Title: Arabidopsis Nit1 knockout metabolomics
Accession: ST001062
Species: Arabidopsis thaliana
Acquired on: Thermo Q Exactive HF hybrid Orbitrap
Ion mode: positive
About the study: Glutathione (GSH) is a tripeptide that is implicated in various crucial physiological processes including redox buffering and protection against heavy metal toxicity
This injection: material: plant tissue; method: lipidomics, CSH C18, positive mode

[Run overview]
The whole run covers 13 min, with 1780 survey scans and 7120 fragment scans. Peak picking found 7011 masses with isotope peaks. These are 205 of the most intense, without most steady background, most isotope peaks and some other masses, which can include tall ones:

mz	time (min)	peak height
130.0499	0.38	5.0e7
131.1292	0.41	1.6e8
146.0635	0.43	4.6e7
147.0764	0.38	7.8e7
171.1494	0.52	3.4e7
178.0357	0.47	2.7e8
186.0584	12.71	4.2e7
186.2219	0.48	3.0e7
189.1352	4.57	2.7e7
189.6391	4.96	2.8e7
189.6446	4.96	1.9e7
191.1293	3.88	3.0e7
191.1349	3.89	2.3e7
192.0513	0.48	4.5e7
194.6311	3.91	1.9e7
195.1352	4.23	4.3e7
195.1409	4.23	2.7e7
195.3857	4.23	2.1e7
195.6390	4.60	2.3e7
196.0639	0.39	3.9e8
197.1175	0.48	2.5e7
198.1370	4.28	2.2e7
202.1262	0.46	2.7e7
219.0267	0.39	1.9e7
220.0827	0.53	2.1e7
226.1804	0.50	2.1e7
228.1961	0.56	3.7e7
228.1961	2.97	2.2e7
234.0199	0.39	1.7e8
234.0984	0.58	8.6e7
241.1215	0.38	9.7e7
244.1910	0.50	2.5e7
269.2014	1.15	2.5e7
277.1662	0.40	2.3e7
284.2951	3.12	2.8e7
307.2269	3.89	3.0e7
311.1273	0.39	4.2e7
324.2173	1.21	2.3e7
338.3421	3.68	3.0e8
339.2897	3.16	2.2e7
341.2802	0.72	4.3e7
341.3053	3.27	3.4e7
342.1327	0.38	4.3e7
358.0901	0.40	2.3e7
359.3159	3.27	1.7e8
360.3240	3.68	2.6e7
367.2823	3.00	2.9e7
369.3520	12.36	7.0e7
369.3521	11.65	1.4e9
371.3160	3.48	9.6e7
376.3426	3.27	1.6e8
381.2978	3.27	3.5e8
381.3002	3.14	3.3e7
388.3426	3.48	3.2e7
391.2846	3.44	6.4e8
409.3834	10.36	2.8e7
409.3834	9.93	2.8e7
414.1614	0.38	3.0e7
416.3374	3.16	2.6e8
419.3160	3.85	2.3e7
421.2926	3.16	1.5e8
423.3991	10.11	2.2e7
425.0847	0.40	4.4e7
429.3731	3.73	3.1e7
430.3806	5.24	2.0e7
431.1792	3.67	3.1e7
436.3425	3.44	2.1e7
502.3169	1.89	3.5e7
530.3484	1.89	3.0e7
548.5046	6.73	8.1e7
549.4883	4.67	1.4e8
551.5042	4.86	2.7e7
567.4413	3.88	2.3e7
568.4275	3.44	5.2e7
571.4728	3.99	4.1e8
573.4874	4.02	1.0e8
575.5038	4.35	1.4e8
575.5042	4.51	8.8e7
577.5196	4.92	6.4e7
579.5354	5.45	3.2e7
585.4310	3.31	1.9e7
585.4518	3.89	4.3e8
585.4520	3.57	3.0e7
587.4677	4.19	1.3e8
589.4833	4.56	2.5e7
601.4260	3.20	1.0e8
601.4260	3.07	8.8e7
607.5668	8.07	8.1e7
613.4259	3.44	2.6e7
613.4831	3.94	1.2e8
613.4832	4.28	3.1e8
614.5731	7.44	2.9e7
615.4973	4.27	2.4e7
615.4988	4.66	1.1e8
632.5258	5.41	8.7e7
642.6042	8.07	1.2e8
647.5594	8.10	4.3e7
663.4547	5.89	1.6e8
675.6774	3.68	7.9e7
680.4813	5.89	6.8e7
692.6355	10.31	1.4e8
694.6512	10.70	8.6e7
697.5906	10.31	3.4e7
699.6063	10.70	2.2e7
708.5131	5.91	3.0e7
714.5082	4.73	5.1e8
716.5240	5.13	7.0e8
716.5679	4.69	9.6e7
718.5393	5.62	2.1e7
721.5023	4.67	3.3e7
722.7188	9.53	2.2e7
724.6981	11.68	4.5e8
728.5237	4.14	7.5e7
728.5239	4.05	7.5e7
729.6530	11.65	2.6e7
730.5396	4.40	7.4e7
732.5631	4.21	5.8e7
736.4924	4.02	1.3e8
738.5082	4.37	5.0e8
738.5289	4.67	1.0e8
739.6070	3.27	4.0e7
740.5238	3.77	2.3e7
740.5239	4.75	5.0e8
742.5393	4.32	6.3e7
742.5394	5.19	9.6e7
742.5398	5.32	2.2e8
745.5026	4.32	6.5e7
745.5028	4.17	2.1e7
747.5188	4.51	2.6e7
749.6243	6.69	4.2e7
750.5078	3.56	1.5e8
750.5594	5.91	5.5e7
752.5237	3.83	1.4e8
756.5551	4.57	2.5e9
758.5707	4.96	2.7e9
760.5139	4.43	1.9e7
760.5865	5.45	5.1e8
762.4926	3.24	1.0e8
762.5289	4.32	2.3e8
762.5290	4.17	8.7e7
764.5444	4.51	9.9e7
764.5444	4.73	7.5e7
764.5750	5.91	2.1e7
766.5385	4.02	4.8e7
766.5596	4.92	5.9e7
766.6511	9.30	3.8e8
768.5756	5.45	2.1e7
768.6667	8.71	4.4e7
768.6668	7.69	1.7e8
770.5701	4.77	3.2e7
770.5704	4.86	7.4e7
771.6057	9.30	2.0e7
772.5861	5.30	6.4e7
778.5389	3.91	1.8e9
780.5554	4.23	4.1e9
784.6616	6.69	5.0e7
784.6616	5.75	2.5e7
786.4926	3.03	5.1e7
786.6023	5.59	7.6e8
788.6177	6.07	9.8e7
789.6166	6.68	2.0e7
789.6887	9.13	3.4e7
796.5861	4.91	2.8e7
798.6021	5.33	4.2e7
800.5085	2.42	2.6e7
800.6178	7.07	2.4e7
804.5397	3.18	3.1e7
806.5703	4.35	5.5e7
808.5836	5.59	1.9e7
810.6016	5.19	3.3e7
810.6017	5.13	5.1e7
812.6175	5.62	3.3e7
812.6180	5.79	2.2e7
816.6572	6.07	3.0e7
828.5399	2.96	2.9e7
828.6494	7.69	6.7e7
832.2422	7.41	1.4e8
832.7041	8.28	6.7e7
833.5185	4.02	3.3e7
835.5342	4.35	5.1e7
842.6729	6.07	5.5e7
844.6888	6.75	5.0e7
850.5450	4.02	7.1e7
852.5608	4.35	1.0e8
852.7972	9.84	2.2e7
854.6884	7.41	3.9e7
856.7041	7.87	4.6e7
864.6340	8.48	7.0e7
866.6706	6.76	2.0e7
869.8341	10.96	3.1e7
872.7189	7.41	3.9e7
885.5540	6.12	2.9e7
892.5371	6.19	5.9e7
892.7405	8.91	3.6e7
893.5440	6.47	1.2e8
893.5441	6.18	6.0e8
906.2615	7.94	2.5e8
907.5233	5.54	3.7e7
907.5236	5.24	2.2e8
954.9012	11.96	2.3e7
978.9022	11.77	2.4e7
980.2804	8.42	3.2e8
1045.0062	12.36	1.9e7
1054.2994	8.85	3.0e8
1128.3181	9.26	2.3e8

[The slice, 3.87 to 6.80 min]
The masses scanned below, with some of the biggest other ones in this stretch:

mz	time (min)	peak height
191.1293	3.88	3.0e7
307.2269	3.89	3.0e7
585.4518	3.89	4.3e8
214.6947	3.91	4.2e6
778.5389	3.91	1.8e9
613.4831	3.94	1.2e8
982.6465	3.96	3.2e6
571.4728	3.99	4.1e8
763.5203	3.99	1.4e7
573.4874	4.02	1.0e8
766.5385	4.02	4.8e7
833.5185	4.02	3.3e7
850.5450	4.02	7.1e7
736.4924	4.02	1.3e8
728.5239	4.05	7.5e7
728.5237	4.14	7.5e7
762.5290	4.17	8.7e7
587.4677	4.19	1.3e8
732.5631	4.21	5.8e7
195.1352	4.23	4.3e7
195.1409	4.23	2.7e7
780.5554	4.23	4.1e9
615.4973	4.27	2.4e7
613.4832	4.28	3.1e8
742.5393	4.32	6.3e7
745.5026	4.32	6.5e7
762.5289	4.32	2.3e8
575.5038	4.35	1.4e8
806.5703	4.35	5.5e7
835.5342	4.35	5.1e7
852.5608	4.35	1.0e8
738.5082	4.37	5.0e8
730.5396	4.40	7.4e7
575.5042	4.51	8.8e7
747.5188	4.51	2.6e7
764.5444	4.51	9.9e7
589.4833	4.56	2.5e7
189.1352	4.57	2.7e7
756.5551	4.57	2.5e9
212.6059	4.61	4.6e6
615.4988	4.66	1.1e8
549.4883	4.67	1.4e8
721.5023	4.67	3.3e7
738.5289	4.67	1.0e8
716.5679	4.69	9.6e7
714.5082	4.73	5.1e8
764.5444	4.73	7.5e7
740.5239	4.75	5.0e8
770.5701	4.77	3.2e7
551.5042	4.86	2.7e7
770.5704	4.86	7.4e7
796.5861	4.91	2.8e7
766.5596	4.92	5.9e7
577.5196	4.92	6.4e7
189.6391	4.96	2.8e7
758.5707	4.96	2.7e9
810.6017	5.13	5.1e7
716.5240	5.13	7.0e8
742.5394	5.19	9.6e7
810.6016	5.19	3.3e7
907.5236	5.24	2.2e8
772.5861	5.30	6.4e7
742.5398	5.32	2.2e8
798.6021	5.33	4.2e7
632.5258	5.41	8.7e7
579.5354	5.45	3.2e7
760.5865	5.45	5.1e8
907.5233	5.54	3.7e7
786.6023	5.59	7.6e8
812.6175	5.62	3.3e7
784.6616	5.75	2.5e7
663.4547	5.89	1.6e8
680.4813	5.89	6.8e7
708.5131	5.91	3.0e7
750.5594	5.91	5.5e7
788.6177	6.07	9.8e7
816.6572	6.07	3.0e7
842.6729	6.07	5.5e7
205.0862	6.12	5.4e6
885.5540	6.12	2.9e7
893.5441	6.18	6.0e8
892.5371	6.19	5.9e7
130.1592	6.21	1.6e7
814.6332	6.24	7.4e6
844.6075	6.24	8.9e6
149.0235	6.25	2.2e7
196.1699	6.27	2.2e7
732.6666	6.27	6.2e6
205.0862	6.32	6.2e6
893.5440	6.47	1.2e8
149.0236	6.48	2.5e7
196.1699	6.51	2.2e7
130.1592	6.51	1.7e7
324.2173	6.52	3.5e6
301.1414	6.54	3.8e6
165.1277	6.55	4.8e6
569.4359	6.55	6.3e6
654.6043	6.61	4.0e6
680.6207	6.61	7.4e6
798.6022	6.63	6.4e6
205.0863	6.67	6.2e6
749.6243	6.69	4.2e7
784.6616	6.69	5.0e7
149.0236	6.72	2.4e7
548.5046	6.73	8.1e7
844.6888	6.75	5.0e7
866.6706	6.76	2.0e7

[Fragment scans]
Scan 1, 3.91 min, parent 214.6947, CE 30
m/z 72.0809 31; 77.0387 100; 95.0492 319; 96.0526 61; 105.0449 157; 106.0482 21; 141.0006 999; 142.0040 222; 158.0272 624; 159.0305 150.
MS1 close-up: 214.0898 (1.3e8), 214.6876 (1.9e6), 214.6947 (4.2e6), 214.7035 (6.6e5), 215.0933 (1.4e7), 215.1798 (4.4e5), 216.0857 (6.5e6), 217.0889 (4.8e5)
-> Not annotated. The spectrum may be mixed.

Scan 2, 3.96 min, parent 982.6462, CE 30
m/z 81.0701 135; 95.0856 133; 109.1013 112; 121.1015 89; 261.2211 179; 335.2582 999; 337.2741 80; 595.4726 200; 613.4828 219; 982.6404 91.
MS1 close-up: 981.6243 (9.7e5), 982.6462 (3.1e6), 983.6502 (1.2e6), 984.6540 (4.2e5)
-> Small ions: 121.1015 C9H13+, 109.1013 C8H13+, 95.0856 C7H11+, 81.0701 C6H9+.

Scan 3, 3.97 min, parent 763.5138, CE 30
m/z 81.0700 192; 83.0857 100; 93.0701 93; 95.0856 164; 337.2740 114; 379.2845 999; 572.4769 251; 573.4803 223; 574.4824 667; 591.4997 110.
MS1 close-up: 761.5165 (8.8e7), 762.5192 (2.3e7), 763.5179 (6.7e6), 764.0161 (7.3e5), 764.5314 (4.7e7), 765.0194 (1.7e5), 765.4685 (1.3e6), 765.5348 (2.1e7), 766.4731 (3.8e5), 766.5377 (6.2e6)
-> Ion formula probably C40H76O11P+. This ion alone may not settle the call. Estimated probability 0.74.
Peak assignments:
81.0700 = C6H9+
83.0857 = C6H11+
93.0701 = C7H9+
95.0856 = C7H11+
337.2740 = C21H37O3+
379.2845 = C23H39O4+
591.4997 = C37H67O5+

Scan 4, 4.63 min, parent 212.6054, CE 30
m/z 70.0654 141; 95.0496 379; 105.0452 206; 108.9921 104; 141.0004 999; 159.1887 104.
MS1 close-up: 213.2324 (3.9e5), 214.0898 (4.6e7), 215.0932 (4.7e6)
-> Not annotated.

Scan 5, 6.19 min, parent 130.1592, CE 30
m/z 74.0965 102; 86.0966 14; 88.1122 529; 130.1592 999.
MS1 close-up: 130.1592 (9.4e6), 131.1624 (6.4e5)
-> The ion is C8H20N+. Estimated probability 1.00. Class: Organonitrogen compounds.
Peak assignments:
74.0965 = C4H12N+ (C4H8 lost)
88.1122 = C5H14N+ (C3H6 lost)
130.1592 = precursor

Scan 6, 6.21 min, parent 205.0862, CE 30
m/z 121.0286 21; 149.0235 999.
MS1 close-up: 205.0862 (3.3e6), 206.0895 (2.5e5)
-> The ion is C12H13O3+. Estimated probability 0.98.
Peak assignments:
149.0235 = C8H5O3+ (C4H8 lost)

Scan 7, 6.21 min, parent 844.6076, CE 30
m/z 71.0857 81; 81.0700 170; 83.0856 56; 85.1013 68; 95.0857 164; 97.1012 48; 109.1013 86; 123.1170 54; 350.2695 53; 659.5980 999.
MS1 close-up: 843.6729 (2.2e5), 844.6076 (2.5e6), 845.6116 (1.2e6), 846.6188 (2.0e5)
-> PS 40:2, C46H86NO10P, [M+H]+; phosphatidylserine by its class-specific fragments.
Peak assignments:
71.0857 = C5H11+
81.0700 = C6H9+
83.0856 = C6H11+
85.1013 = C6H13+
95.0857 = C7H11+
97.1012 = C7H13+
109.1013 = C8H13+
123.1170 = C9H15+
350.2695 = C21H36NO3+
659.5980 = C43H79O4+

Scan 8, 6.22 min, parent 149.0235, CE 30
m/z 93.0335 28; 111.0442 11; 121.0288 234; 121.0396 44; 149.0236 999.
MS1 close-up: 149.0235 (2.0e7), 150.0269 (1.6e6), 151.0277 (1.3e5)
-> The ion is C8H5O3+. Estimated probability 1.00.
Peak assignments:
93.0335 = C6H5O+ (C2O2 lost)
121.0288 = C7H5O2+ (CO lost)
149.0236 = precursor

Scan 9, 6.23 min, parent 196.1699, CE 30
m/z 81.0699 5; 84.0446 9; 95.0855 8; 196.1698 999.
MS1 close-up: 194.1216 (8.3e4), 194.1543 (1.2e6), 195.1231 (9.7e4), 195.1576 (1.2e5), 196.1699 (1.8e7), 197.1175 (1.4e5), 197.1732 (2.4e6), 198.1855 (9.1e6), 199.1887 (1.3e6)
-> The ion is C12H22NO+. Estimated probability 1.00.
Peak assignments:
81.0699 = C6H9+
84.0446 = C4H6NO+
95.0855 = C7H11+
196.1698 = precursor

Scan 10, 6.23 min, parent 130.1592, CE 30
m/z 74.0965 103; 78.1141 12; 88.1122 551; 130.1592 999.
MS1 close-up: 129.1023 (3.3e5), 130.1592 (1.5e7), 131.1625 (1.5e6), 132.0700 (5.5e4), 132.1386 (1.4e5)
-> The ion is C8H20N+. Estimated probability 1.00. Class: Organonitrogen compounds.
Peak assignments:
74.0965 = C4H12N+ (C4H8 lost)
88.1122 = C5H14N+ (C3H6 lost)
130.1592 = precursor

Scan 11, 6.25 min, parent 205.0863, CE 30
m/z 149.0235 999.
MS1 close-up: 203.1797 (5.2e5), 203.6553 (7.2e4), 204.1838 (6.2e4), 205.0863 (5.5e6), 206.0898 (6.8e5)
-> The ion is C12H13O3+. Estimated probability 0.99.
Peak assignments:
149.0235 = C8H5O3+ (C4H8 lost)

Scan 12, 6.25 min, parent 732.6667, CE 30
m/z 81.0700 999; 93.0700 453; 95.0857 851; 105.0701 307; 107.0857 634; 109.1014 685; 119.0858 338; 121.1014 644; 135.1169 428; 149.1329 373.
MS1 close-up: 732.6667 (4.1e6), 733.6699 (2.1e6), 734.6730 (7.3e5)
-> Likely formula C50H82O2 ([M+NH4]+, ion C50H86NO2+). Estimated probability 0.76. Class: Prenol lipids.
Peak assignments:
81.0700 = C6H9+
93.0700 = C7H9+
95.0857 = C7H11+
105.0701 = C8H9+
107.0857 = C8H11+
109.1014 = C8H13+
119.0858 = C9H11+
121.1014 = C9H13+
135.1169 = C10H15+
149.1329 = C11H17+

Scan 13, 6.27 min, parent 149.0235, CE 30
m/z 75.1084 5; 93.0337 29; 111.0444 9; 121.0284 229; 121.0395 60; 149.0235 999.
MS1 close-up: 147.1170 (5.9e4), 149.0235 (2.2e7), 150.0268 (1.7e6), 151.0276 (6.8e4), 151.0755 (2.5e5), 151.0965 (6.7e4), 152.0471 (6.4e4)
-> The ion is C8H5O3+. Estimated probability 1.00.
Peak assignments:
93.0337 = C6H5O+ (C2O2 lost)
121.0284 = C7H5O2+ (CO lost)
149.0235 = precursor

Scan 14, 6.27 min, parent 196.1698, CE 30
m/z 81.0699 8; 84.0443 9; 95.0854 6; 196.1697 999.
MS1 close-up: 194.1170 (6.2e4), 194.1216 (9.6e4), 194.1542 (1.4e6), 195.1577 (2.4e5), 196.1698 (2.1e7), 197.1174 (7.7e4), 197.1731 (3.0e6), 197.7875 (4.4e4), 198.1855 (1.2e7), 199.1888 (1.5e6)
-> The ion is C12H22NO+. Estimated probability 1.00.
Peak assignments:
81.0699 = C6H9+
84.0443 = C4H6NO+
95.0854 = C7H11+
196.1697 = precursor

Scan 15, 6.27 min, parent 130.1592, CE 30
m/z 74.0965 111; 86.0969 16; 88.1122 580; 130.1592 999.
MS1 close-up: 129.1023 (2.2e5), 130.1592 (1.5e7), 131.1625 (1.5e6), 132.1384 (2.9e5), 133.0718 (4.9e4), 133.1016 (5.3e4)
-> The ion is C8H20N+. Estimated probability 1.00. Class: Organonitrogen compounds.
Peak assignments:
74.0965 = C4H12N+ (C4H8 lost)
88.1122 = C5H14N+ (C3H6 lost)
130.1592 = precursor

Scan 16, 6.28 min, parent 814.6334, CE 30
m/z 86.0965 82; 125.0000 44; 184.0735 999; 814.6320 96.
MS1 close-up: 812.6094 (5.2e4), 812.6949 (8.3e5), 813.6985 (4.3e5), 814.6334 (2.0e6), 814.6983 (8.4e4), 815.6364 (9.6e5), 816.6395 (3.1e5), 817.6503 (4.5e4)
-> Likely formula C46H88NO8P ([M+H]+, ion C46H89NO8P+). Estimated probability 0.97. Class: Glycerophospholipids.
Peak assignments:
86.0965 = C5H12N+
125.0000 = C2H6O4P+
184.0735 = C5H15NO4P+
814.6320 = precursor

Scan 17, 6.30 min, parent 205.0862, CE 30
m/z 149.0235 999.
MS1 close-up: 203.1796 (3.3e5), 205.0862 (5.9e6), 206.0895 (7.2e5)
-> The ion is C12H13O3+. Estimated probability 0.96.
Peak assignments:
149.0235 = C8H5O3+ (C4H8 lost)

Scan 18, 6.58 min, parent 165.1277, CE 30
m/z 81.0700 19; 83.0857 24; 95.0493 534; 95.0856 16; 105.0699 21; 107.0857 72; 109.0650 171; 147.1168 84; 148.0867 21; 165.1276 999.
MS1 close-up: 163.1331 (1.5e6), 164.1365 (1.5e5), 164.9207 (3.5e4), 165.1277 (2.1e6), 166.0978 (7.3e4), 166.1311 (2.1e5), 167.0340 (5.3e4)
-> The ion is C11H17O+. Possibly formed in the source. Estimated probability 1.00.
Peak assignments:
83.0857 = C6H11+ (C5H6O lost)
95.0493 = C6H7O+ (C5H10 lost)
107.0857 = C8H11+ (C3H6O lost)
109.0650 = C7H9O+ (C4H8 lost)
147.1168 = C11H15+ (H2O lost)
165.1276 = precursor

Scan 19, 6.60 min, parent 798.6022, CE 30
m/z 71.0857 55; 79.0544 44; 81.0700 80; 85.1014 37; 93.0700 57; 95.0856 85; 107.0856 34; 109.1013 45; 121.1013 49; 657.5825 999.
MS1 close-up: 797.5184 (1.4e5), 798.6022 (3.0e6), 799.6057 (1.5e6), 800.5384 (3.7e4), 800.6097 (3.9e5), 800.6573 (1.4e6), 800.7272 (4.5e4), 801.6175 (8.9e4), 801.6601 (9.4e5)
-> Fragments are those of a phosphatidylethanolamine. Mass fits PE 40:3, C45H84NO8P, as [M+H]+.
Peak assignments:
71.0857 = C5H11+
79.0544 = C6H7+
81.0700 = C6H9+
93.0700 = C7H9+
95.0856 = C7H11+
109.1013 = C8H13+
121.1013 = C9H13+
657.5825 = C43H77O4+

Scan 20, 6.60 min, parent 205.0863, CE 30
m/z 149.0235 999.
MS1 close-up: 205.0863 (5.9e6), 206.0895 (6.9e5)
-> The ion is C12H13O3+. Possibly formed in the source. Estimated probability 0.96.
Peak assignments:
149.0235 = C8H5O3+ (C4H8 lost)

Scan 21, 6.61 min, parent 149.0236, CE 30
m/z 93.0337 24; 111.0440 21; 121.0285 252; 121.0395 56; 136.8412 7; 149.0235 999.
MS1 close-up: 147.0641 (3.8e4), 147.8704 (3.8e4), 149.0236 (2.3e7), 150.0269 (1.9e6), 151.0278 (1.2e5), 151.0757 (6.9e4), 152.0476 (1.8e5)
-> The ion is C8H5O3+. Estimated probability 1.00.
Peak assignments:
93.0337 = C6H5O+ (C2O2 lost)
121.0285 = C7H5O2+ (CO lost)
149.0235 = precursor

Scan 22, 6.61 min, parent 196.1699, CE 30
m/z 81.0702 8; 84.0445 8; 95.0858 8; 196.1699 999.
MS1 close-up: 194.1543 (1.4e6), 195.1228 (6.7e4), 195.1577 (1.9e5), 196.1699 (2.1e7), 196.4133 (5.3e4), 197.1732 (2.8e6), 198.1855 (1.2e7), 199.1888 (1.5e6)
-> The ion is C12H22NO+. Estimated probability 1.00.
Peak assignments:
81.0702 = C6H9+
84.0445 = C4H6NO+
95.0858 = C7H11+
196.1699 = precursor

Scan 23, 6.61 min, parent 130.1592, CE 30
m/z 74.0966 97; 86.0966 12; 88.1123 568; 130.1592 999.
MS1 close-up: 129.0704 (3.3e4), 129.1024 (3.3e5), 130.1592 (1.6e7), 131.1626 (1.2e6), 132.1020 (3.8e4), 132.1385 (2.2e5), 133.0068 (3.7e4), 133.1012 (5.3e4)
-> The ion is C8H20N+. Estimated probability 1.00. Class: Organonitrogen compounds.
Peak assignments:
74.0966 = C4H12N+ (C4H8 lost)
88.1123 = C5H14N+ (C3H6 lost)
130.1592 = precursor

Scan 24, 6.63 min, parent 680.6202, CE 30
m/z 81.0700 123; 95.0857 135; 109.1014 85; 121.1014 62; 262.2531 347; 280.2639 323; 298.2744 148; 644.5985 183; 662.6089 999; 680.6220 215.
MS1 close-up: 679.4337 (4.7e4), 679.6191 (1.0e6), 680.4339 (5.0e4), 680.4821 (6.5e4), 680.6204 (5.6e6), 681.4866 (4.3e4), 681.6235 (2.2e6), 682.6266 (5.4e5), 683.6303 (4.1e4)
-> Likely formula C42H81NO5 ([M+H]+, ion C42H82NO5+). Estimated probability 0.99. Class: Sphingolipids.
Peak assignments:
81.0700 = C6H9+
95.0857 = C7H11+
109.1014 = C8H13+
121.1014 = C9H13+
262.2531 = C18H32N+
280.2639 = C18H34NO+
298.2744 = C18H36NO2+
644.5985 = C42H78NO3+ (2 H2O lost)
662.6089 = C42H80NO4+ (H2O lost)
680.6220 = precursor

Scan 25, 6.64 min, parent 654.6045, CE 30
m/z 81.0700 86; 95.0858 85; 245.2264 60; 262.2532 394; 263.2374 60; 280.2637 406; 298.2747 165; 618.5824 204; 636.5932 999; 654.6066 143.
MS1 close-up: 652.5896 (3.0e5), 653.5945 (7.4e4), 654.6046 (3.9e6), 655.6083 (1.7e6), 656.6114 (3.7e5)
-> Likely formula C40H79NO5 ([M+H]+, ion C40H80NO5+). Estimated probability 0.98. Class: Sphingolipids.
Peak assignments:
81.0700 = C6H9+
95.0858 = C7H11+
245.2264 = C18H29+
262.2532 = C18H32N+
263.2374 = C18H31O+
280.2637 = C18H34NO+
298.2747 = C18H36NO2+
618.5824 = C40H76NO3+ (2 H2O lost)
636.5932 = C40H78NO4+ (H2O lost)
654.6066 = precursor

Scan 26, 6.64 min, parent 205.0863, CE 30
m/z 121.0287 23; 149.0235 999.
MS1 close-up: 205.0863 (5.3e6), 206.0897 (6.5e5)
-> The ion is C12H13O3+. Possibly formed in the source. Estimated probability 0.96.
Peak assignments:
149.0235 = C8H5O3+ (C4H8 lost)

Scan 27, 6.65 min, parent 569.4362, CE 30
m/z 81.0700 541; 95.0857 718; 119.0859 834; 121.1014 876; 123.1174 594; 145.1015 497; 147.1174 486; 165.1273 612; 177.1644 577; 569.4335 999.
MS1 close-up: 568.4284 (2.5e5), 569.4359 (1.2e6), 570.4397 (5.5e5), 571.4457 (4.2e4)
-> Likely formula C40H56O2 ([M+H]+, ion C40H57O2+). Estimated probability 0.85. Class: Prenol lipids.
Candidates for C40H56O2 [M+H]+, with the chance of each:
Zeaxanthin, CC(C=CC=C(C)C=CC1=C(C)CC(O)CC1(C)C)=CC=CC=C(C)C=CC=C(C)C=CC1=C(C)CC(O)CC1(C)C (26%)
Cryptoflavin, CC(C=CC=C(C)C=CC1=C(C)CC(O)CC1(C)C)=CC=CC=C(C)C=CC=C(C)C1C=C2C(C)(C)CCCC2(C)O1 (7%)
CC(C=CC1=C(C)CCCC1(C)C)=CC=CC(C)=CCOC(=O)C=C(C)C=CC=C(C)C=CC1=C(C)CCCC1(C)C (5%)
CC(C=CC=C(C)C=CC1=C(C)C(=O)C(O)CC1(C)C)=CC=CC=C(C)C=CC=C(C)CCC1=C(C)CCCC1(C)C (4%)
5,8-Epoxy-5,8-dihydro-beta,beta-caroten-3-ol, CC(C=CC=C(C)C=CC1=C(C)CCCC1(C)C)=CC=CC=C(C)C=CC=C(C)C1C=C2C(C)(C)CC(O)CC2(C)O1 (4%)
something else (54%)
Peak assignments:
81.0700 = C6H9+
95.0857 = C7H11+
119.0859 = C9H11+
121.1014 = C9H13+
123.1174 = C9H15+
145.1015 = C11H13+
147.1174 = C11H15+
165.1273 = C11H17O+
177.1644 = C13H21+
569.4335 = precursor

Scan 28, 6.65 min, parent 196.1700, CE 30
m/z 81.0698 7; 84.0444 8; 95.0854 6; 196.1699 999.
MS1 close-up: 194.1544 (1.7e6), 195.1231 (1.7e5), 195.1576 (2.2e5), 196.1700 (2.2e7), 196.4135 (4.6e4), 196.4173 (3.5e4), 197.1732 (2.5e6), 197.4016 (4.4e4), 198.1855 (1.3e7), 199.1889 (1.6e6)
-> The ion is C12H22NO+. Estimated probability 1.00.
Peak assignments:
81.0698 = C6H9+
84.0444 = C4H6NO+
95.0854 = C7H11+
196.1699 = precursor

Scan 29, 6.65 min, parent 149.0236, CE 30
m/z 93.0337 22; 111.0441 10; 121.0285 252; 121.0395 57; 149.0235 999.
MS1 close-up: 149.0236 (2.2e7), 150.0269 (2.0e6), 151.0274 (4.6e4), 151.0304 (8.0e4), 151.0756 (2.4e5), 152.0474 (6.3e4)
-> The ion is C8H5O3+. Estimated probability 1.00.
Peak assignments:
93.0337 = C6H5O+ (C2O2 lost)
121.0285 = C7H5O2+ (CO lost)
149.0235 = precursor

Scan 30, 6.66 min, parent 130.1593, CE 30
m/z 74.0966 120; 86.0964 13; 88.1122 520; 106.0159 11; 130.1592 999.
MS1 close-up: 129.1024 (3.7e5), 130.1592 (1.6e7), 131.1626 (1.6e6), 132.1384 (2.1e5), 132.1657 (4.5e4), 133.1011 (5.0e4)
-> The ion is C8H20N+. Estimated probability 1.00. Class: Organonitrogen compounds.
Peak assignments:
74.0966 = C4H12N+ (C4H8 lost)
88.1122 = C5H14N+ (C3H6 lost)
130.1592 = precursor

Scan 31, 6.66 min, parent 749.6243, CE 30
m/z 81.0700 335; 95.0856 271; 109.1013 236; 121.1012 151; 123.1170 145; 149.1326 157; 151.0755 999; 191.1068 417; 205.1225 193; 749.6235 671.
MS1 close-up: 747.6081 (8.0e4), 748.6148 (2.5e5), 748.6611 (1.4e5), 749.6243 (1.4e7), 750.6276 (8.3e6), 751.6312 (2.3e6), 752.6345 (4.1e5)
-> Ion formula probably C53H81O2+. Estimated probability 0.76. Class: Prenol lipids.
Candidates for C53H80O2 [M+H]+, with the chance of each:
Plastoquinone, CC(C)=CCCC(C)=CCCC(C)=CCCC(C)=CCCC(C)=CCCC(C)=CCCC(C)=CCCC(C)=CCCC(C)=CCC1=CC(=O)C(C)=C(C)C1=O (23%)
CC(C)=CCCC(C)=CCCC(C)=CCCC(C)=CCCC(C)=CCCC=C(C)CCC(C)=CCCC(C)=CCCC(C)=CCC1=CC(=O)C(C)=C(C)C1=O (4%)
something else (73%)
Peak assignments:
81.0700 = C6H9+
95.0856 = C7H11+
109.1013 = C8H13+
121.1012 = C9H13+
123.1170 = C9H15+
149.1326 = C11H17+
151.0755 = C9H11O2+
191.1068 = C12H15O2+
205.1225 = C13H17O2+
749.6235 = precursor

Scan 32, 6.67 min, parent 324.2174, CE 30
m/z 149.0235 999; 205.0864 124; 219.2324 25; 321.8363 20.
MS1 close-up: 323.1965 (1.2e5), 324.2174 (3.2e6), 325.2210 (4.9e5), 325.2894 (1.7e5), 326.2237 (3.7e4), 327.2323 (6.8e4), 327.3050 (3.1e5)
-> The ion is C18H30NO4+. Estimated probability 0.92. Class: Benzene and substituted derivatives.
Peak assignments:
149.0235 = C8H5O3+

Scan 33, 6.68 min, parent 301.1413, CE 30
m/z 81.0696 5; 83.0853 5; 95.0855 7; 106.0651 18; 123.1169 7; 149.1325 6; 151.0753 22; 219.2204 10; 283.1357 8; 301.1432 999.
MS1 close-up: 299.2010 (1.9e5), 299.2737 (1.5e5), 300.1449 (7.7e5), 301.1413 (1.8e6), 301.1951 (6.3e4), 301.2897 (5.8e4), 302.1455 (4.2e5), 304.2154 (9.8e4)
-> The ion is C16H22NaO4+. Estimated probability 0.98. Class: Benzene and substituted derivatives. This ion alone may not settle the call.
Peak assignments:
81.0696 = C6H9+
83.0853 = C6H11+
95.0855 = C7H11+
123.1169 = C9H15+
149.1325 = C11H17+
151.0753 = C9H11O2+
301.1432 = precursor

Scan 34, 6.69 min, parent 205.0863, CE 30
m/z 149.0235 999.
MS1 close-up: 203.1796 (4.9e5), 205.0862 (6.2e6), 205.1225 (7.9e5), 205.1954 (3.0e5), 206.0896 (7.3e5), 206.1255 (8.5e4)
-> The ion is C12H13O3+. Possibly formed in the source. Estimated probability 0.96.
Peak assignments:
149.0235 = C8H5O3+ (C4H8 lost)

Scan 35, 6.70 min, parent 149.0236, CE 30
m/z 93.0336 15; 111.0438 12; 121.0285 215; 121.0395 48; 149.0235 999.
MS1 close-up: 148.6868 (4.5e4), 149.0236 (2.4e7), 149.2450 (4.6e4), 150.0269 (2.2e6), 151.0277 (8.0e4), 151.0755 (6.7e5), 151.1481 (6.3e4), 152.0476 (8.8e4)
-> The ion is C8H5O3+. Estimated probability 1.00.
Peak assignments:
93.0336 = C6H5O+ (C2O2 lost)
121.0285 = C7H5O2+ (CO lost)
149.0235 = precursor

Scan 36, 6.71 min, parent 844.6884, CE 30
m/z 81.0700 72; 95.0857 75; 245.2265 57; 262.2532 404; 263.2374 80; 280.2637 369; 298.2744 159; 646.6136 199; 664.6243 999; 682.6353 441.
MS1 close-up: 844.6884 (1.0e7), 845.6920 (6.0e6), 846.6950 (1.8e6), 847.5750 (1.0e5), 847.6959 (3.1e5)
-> Likely formula C48H93NO10 ([M+H]+, ion C48H94NO10+). Estimated probability 0.97. Class: Sphingolipids.
Peak assignments:
81.0700 = C6H9+
95.0857 = C7H11+
245.2265 = C18H29+
262.2532 = C18H32N+
263.2374 = C18H31O+
280.2637 = C18H34NO+
298.2744 = C18H36NO2+
646.6136 = C42H80NO3+
664.6243 = C42H82NO4+
682.6353 = C42H84NO5+

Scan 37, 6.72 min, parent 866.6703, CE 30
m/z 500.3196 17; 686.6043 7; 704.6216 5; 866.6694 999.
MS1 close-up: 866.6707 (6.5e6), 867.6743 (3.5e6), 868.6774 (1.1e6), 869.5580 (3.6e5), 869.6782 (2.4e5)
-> Elutes with scan 36, and the two masses fit one molecule, C48H93NO10, as [M+H]+ there and [M+Na]+ here. The ion is then C48H93NNaO10+.
Peak assignments:
500.3196 = C24H47NNaO8+
704.6216 = C44H82NO5+
866.6694 = precursor

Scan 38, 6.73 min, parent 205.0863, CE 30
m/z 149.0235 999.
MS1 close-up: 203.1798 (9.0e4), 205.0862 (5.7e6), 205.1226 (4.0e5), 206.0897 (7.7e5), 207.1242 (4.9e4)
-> The ion is C12H13O3+. Possibly formed in the source. Estimated probability 0.96.
Peak assignments:
149.0235 = C8H5O3+ (C4H8 lost)

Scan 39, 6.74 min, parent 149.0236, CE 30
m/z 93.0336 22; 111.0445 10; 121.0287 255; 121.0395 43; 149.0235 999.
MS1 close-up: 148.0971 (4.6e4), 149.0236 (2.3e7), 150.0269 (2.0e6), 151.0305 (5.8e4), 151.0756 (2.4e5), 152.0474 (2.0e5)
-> The ion is C8H5O3+. Estimated probability 1.00.
Peak assignments:
93.0336 = C6H5O+ (C2O2 lost)
121.0287 = C7H5O2+ (CO lost)
149.0235 = precursor

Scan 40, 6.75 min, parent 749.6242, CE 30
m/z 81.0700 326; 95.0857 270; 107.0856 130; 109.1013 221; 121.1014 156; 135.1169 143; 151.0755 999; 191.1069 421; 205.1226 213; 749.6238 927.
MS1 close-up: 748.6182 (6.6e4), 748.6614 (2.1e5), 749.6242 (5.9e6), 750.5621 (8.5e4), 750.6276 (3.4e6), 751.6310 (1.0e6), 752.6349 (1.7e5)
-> Ion formula probably C53H81O2+. Estimated probability 0.76. Class: Prenol lipids.
Candidates for C53H80O2 [M+H]+, with the chance of each:
Plastoquinone, CC(C)=CCCC(C)=CCCC(C)=CCCC(C)=CCCC(C)=CCCC(C)=CCCC(C)=CCCC(C)=CCCC(C)=CCC1=CC(=O)C(C)=C(C)C1=O (23%)
CC(C)=CCCC(C)=CCCC(C)=CCCC(C)=CCCC(C)=CCCC=C(C)CCC(C)=CCCC(C)=CCCC(C)=CCC1=CC(=O)C(C)=C(C)C1=O (4%)
something else (73%)
Peak assignments:
81.0700 = C6H9+
95.0857 = C7H11+
107.0856 = C8H11+
109.1013 = C8H13+
121.1014 = C9H13+
135.1169 = C10H15+
151.0755 = C9H11O2+
191.1069 = C12H15O2+
205.1226 = C13H17O2+
749.6238 = precursor

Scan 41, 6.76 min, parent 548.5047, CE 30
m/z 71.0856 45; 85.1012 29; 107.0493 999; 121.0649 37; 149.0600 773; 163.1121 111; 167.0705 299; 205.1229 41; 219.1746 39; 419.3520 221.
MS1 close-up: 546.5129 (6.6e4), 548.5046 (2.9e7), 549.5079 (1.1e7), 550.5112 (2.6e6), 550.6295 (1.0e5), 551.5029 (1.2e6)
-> The ion is C35H66NO3+. Estimated probability 0.99. Class: Fatty Acyls.
Peak assignments:
71.0856 = C5H11+
107.0493 = C7H7O+
149.0600 = C9H9O2+
163.1121 = C11H15O+
167.0705 = C9H11O3+
205.1229 = C13H17O2+
419.3520 = C27H47O3+

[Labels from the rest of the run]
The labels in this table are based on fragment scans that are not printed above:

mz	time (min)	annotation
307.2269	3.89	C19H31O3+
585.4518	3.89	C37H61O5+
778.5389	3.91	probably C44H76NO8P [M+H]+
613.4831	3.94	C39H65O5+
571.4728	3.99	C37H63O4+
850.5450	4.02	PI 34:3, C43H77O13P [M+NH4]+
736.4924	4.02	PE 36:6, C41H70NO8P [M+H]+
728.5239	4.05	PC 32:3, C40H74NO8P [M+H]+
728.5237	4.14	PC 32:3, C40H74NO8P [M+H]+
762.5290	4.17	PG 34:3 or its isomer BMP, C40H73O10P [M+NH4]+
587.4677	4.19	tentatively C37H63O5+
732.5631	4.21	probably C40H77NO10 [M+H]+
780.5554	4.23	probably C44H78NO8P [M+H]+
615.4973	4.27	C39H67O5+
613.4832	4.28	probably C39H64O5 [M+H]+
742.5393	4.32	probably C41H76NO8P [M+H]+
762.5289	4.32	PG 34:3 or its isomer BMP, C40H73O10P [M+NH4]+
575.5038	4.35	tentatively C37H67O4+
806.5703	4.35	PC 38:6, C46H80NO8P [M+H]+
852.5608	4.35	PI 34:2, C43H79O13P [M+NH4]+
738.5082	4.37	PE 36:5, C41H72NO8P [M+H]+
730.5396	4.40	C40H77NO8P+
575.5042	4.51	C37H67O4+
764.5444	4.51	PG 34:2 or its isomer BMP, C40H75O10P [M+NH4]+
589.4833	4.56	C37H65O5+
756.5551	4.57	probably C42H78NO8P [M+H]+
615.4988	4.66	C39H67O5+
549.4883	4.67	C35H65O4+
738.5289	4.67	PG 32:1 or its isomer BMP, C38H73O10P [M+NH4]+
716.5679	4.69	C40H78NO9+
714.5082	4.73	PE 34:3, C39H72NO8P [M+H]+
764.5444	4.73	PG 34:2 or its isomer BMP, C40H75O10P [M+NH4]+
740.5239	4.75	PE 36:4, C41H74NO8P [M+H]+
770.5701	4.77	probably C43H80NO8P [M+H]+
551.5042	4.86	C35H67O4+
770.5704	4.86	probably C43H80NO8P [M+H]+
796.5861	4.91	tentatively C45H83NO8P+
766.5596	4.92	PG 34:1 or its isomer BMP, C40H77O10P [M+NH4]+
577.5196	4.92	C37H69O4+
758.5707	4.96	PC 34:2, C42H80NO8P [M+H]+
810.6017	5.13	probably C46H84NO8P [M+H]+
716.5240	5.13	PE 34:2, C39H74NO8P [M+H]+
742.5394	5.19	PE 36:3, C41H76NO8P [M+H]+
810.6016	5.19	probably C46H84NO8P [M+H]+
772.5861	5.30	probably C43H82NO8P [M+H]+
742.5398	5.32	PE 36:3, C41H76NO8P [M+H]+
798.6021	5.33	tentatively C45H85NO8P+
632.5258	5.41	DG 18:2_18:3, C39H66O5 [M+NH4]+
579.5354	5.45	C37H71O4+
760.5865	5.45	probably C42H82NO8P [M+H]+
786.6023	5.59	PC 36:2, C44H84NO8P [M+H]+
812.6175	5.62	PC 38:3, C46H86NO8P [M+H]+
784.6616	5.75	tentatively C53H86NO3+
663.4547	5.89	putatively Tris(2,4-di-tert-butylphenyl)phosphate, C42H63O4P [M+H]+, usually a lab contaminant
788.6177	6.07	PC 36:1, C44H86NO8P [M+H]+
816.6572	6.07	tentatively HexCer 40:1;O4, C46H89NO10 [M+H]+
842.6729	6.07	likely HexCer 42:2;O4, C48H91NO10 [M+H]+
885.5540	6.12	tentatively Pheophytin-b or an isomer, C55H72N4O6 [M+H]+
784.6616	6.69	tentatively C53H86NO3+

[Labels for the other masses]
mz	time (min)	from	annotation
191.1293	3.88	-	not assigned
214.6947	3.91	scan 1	not assigned
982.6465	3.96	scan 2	not assigned
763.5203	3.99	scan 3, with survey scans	probably an isotope peak of 760.5133, and not the ion that its scan alone suggests
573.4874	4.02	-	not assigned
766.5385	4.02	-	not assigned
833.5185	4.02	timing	probably [M+H]+ of the molecule that gives 850.5450 (PI 34:3)
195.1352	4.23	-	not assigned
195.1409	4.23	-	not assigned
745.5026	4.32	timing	probably [M+H]+ of the molecule that gives 762.5289 (PG 34:3 or its isomer BMP)
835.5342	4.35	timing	probably [M+H]+ of the molecule that gives 852.5608 (PI 34:2)
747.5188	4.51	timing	probably [M+H]+ of the molecule that gives 764.5444 (PG 34:2 or its isomer BMP)
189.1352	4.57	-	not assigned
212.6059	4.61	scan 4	not assigned
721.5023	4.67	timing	probably [M+H]+ of the molecule that gives 738.5289 (PG 32:1 or its isomer BMP)
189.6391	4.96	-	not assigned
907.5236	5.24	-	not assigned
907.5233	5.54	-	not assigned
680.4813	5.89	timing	probably [M+NH4]+ of the molecule that gives 663.4547 (putatively Tris(2,4-di-tert-butylphenyl)phosphate), usually a lab contaminant
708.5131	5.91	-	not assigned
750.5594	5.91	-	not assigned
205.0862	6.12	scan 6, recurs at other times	C12H13O3+ (perhaps background, or a peak's tail)
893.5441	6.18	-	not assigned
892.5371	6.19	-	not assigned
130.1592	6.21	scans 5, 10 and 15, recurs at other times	C8H20N+ (perhaps background, or a peak's tail)
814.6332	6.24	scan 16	probably C46H88NO8P [M+H]+
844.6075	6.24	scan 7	PS 40:2, C46H86NO10P [M+H]+
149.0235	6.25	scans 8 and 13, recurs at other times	C8H5O3+ (perhaps background, or a peak's tail)
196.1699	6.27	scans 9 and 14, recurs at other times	C12H22NO+ (perhaps background, or a peak's tail)
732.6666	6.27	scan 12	probably C50H82O2 [M+NH4]+
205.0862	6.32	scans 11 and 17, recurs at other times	C12H13O3+ (perhaps background, or a peak's tail)
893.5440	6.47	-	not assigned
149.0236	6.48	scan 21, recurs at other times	C8H5O3+ (perhaps background, or a peak's tail)
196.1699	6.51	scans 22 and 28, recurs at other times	C12H22NO+ (perhaps background, or a peak's tail)
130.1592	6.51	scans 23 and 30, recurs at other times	C8H20N+ (perhaps background, or a peak's tail)
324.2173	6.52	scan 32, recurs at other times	C18H30NO4+ (perhaps background, or a peak's tail)
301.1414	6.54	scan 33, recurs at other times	probably C16H22NaO4+ (perhaps background, or a peak's tail)
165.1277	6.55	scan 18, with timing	C11H17O+, probably an in-source fragment of the molecule that gives 569.4359 (C40H56O2)
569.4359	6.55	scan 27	probably C40H56O2 [M+H]+
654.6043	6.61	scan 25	probably C40H79NO5 [M+H]+
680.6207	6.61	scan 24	probably C42H81NO5 [M+H]+
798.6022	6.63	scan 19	PE 40:3, C45H84NO8P [M+H]+
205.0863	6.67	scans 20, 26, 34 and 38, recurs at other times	C12H13O3+ (perhaps background, or a peak's tail)
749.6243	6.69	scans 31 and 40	tentatively C53H81O2+
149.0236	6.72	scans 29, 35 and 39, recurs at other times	C8H5O3+ (perhaps background, or a peak's tail)
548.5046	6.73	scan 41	C35H66NO3+
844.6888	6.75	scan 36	probably C48H93NO10 [M+H]+
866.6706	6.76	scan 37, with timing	probably [M+Na]+ of the molecule that gives 844.6888 (C48H93NO10)

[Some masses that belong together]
- At 4.02 min, 2 masses probably come from one molecule, PI 34:3 (C43H77O13P): 850.5450 [M+NH4]+ and 833.5185 [M+H]+.
- At 4.32 min, 2 masses probably come from one molecule, PG 34:3 or its isomer BMP (C40H73O10P): 762.5289 [M+NH4]+ and 745.5026 [M+H]+.
- At 4.35 min, 2 masses probably come from one molecule, PI 34:2 (C43H79O13P): 852.5608 [M+NH4]+ and 835.5342 [M+H]+.
- At 4.51 min, 2 masses probably come from one molecule, PG 34:2 or its isomer BMP (C40H75O10P): 764.5444 [M+NH4]+ and 747.5188 [M+H]+.
- At 4.67 min, 2 masses probably come from one molecule, PG 32:1 or its isomer BMP (C38H73O10P): 738.5289 [M+NH4]+ and 721.5023 [M+H]+.
- At 5.89 min, 2 masses probably come from one molecule, putatively Tris(2,4-di-tert-butylphenyl)phosphate (C42H63O4P), usually a lab contaminant: 663.4547 [M+H]+ and 680.4813 [M+NH4]+.
- At 6.55 min, 2 masses probably come from one molecule, C40H56O2: 569.4359 [M+H]+ and 165.1277 fragment.
- At 6.75 min, 2 masses probably come from one molecule, C48H93NO10: 844.6888 [M+H]+ and 866.6706 [M+Na]+.